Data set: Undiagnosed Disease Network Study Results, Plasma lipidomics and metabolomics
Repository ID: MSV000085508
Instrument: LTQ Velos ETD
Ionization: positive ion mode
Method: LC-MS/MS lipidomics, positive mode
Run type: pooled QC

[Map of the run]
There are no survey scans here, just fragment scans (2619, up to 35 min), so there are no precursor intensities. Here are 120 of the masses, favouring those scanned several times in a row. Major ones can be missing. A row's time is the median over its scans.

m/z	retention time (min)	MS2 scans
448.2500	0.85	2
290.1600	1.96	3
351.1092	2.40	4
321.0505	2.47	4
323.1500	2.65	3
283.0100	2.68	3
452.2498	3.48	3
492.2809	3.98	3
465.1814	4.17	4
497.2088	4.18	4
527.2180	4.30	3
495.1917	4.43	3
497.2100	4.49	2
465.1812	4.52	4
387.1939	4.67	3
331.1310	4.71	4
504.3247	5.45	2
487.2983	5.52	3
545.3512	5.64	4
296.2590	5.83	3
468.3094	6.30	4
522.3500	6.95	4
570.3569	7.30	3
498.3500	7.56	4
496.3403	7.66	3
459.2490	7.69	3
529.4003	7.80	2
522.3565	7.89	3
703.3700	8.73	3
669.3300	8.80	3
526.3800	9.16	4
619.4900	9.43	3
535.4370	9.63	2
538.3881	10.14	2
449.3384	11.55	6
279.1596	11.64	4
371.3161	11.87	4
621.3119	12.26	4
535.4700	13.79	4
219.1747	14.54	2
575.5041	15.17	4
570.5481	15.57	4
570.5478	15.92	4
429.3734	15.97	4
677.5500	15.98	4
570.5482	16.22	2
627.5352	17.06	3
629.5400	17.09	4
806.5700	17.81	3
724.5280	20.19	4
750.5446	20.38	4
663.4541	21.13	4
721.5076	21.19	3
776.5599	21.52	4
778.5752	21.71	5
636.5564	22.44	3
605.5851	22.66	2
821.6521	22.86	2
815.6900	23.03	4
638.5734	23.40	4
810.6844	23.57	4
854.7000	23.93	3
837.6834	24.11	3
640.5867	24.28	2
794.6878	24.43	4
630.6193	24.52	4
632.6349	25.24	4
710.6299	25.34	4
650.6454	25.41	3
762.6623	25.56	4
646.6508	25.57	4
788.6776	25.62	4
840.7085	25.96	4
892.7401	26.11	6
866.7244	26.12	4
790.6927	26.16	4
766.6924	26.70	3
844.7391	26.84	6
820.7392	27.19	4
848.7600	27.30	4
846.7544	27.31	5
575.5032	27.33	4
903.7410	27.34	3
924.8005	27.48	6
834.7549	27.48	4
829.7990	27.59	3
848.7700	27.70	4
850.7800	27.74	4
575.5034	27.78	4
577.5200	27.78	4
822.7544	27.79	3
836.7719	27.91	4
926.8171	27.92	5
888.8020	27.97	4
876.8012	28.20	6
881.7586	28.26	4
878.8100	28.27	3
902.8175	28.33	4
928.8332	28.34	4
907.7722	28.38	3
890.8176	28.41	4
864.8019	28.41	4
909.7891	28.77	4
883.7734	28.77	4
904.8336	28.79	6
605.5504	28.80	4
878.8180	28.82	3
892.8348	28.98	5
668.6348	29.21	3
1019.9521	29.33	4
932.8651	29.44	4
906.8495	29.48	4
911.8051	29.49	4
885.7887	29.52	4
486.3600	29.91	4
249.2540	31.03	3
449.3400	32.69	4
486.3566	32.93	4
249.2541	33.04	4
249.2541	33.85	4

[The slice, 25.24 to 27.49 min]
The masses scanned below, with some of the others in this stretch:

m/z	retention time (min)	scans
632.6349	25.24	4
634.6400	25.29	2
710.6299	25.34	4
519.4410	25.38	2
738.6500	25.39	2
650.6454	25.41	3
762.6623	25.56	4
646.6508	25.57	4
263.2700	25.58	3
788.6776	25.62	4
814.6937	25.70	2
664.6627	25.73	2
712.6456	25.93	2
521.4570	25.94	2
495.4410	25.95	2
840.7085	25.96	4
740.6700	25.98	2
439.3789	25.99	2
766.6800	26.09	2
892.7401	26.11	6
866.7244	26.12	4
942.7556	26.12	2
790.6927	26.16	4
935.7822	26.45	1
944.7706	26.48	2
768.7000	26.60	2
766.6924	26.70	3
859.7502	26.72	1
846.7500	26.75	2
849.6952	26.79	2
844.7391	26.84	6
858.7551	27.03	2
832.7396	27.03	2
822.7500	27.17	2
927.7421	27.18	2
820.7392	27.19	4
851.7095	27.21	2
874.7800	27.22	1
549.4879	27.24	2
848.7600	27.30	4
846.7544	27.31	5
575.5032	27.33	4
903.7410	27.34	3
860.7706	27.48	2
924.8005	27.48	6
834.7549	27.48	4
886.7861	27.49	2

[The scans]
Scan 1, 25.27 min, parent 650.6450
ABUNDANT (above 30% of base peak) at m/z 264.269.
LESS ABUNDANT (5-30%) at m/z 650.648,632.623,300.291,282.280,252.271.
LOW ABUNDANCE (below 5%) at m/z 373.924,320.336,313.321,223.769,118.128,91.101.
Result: [M+H]+ of Cer 18:1;O2/24:0, C42H83NO3 (rule-based lipid annotation).
Fragment ions:
264.269: C18H34N+
282.280: C18H36NO+
300.291: C18H38NO2+
650.648: precursor

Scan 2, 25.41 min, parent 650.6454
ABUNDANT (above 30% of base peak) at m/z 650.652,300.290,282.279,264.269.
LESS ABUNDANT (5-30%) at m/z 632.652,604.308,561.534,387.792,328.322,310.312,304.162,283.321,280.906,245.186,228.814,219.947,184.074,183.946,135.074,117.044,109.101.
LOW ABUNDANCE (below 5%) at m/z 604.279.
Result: ceramide; Cer 18:1;O2/24:0; C42H83NO3; [M+H]+.
Fragment ions:
109.101: C8H13+
264.269: C18H34N+
282.279: C18H36NO+
300.290: C18H38NO2+
310.312: C20H40NO+
328.322: C20H42NO2+
650.652: precursor

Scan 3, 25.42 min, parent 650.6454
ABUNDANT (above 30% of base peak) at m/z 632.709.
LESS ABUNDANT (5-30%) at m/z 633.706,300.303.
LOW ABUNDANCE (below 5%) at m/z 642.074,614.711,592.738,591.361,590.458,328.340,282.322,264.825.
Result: Best ion formula, uncertain: C42H84NO3+. Much of the strong signal is not assigned to this ion.

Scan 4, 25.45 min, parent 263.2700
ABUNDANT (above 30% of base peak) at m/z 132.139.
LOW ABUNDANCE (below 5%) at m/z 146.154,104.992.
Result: Best ion formula, uncertain: C14H35N2O2+. Confidence 0.74.
Fragment ions:
132.139: C7H18NO+ (C7H17NO lost)

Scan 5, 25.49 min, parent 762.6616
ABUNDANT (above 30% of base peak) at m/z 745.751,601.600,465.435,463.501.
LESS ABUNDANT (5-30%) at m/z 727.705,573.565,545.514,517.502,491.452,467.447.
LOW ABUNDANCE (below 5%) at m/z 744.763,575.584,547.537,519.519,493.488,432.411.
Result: The ion is C47H88NO6+. A better scan would help confirm this.

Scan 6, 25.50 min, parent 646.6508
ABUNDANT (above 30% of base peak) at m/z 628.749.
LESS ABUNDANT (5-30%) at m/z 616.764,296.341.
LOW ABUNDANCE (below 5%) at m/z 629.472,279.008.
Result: Reads as inorganic or metal-containing ion. A better scan would help confirm this. Confidence 0.78.

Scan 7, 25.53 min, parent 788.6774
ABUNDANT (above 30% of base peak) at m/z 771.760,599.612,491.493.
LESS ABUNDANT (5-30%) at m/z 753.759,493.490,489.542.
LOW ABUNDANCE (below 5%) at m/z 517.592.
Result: Best ion formula, uncertain: C49H90NO6+. A better scan would help confirm this. Much of the strong signal is not assigned to this ion.

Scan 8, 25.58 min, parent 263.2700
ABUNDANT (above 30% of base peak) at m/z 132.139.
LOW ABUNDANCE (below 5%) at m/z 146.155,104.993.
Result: Best ion formula, uncertain: C14H35N2O2+. Confidence 0.74.
Fragment ions:
132.139: C7H18NO+ (C7H17NO lost)

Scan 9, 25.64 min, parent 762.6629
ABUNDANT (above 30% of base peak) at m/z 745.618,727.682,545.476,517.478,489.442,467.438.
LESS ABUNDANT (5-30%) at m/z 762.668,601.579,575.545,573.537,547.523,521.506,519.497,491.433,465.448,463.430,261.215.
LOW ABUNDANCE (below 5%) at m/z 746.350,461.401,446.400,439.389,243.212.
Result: The ion is C47H88NO6+. A better scan would help confirm this.

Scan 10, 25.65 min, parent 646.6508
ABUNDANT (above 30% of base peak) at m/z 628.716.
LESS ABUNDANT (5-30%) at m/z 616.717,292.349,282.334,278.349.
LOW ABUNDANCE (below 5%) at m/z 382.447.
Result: The ion is C43H84NO2+. A better scan would help confirm this. Much of the strong signal is not assigned to this ion.

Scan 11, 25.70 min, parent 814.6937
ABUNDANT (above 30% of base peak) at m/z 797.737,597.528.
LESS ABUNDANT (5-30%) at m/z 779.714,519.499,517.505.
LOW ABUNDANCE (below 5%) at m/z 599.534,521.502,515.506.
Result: The ion is C51H92NO6+. A better scan would help confirm this. Much of the strong signal is not assigned to this ion.

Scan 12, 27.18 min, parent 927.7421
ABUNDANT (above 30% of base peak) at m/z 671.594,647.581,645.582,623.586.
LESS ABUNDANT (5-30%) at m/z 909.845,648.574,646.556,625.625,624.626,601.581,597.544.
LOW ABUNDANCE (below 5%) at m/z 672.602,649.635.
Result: Best ion formula, uncertain: C59H100NaO6+. A better scan would help confirm this.

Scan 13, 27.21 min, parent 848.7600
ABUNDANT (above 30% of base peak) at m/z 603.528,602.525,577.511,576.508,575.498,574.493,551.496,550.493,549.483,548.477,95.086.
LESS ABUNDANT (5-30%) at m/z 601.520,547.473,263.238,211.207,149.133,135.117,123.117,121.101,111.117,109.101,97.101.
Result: The ion is C53H100NO6+. What was isolated is the M+2 isotope of that ion.

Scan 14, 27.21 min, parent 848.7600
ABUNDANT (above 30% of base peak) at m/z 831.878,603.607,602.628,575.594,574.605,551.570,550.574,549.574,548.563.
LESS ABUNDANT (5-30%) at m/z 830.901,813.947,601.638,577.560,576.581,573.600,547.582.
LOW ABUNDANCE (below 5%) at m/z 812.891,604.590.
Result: Best ion formula, uncertain: C53H100NO6+. What was isolated is the M+2 isotope of that ion.

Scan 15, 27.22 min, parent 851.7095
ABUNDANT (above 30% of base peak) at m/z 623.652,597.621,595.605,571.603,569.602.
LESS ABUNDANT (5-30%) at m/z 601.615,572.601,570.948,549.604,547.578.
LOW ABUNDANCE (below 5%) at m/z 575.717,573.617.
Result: The ion is C53H96NaO6+. Confidence 0.91. Class: Glycerolipids. A better scan would help confirm this.
Fragment ions:
595.605: C39H79O3+
597.621: C39H81O3+
623.652: C45H83+

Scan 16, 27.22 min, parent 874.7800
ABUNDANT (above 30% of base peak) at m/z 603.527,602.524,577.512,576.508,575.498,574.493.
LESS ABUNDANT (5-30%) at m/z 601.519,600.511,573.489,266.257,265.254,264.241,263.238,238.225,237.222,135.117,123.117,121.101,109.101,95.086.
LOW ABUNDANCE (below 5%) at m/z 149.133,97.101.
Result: The ion is C55H104NO6+.

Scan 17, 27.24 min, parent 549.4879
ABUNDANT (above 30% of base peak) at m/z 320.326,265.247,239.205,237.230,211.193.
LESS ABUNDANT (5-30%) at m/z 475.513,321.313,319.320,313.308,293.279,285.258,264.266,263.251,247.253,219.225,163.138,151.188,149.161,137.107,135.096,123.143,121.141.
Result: The ion is C35H65O4+. A better scan would help confirm this.

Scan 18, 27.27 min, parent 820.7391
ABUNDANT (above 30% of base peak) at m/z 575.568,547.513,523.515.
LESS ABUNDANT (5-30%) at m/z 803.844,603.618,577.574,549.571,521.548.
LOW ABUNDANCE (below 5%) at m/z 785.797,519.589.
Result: The ion is C51H98NO6+. A better scan would help confirm this.

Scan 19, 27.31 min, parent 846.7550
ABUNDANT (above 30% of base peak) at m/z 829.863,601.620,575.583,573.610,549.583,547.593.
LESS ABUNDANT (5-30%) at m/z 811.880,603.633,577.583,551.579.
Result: Best ion formula, uncertain: C53H100NO6+. A better scan would help confirm this.

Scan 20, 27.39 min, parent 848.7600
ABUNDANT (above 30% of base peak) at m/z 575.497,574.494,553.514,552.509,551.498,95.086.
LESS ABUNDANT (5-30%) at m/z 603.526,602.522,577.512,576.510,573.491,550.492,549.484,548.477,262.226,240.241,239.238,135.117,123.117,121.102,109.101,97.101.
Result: The ion is C53H100NO6+. What was isolated is the M+2 isotope of that ion.

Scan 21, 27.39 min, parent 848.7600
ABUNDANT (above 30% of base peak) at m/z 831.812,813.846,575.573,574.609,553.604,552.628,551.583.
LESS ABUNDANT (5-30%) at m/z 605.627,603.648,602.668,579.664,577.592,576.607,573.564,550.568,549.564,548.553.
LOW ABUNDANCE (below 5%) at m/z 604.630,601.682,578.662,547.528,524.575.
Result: Best ion formula, uncertain: C53H100NO6+. What was isolated is the M+2 isotope of that ion.

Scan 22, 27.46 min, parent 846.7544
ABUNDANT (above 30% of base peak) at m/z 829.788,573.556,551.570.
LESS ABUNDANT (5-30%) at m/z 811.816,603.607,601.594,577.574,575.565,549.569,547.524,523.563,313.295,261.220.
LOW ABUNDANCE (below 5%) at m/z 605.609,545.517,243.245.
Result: Best ion formula, uncertain: C53H100NO6+. A better scan would help confirm this. Much of the strong signal is not assigned to this ion.

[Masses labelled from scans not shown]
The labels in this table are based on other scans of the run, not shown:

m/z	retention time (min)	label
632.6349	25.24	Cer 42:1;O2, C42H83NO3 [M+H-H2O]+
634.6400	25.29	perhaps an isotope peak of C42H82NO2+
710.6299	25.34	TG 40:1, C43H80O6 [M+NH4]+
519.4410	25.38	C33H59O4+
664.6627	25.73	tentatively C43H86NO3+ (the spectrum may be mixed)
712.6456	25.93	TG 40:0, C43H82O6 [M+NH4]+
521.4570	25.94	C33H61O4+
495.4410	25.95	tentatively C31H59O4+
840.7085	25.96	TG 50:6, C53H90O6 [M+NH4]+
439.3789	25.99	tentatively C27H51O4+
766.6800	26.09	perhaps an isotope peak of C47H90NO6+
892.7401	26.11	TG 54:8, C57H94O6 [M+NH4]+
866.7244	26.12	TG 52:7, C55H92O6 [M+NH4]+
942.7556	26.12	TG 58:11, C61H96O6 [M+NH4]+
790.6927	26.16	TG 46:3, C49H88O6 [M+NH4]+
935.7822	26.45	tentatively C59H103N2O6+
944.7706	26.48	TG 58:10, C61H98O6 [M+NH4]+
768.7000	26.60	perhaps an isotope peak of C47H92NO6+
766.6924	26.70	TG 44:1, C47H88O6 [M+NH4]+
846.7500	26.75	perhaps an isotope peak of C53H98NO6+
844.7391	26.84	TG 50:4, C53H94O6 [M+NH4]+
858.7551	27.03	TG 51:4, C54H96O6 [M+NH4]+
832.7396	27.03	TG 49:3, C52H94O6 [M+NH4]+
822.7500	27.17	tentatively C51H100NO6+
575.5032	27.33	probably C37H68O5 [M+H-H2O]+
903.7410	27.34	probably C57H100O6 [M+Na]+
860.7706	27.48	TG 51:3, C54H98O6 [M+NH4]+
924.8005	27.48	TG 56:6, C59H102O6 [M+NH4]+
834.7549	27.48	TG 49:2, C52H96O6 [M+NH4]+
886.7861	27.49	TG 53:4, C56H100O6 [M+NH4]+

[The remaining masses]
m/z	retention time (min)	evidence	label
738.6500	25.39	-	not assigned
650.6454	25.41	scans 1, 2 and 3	Cer 18:1;O2/24:0, C42H83NO3 [M+H]+
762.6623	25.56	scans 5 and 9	probably C47H88NO6+
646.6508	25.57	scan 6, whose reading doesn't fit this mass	not assigned
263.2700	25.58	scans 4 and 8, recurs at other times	tentatively C14H35N2O2+ (perhaps background, or a peak's tail)
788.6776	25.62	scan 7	tentatively C49H90NO6+ (the spectrum may be mixed)
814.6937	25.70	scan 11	probably C51H92NO6+ (the spectrum may be mixed)
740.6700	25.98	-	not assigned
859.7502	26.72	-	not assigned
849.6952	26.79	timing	probably [M+Na]+ of the molecule that gives 844.7391 (TG 50:4)
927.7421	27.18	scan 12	tentatively C59H100NaO6+
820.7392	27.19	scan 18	probably C51H98NO6+
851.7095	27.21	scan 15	probably C53H96NaO6+
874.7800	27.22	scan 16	probably C55H104NO6+
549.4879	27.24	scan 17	probably C35H65O4+
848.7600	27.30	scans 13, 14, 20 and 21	perhaps an isotope peak of C53H100NO6+
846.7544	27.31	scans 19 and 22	tentatively C53H100NO6+

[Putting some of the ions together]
- At 26.84 min, 2 masses probably come from one molecule, TG 50:4 (C53H94O6): 844.7391 [M+NH4]+ and 849.6952 [M+Na]+.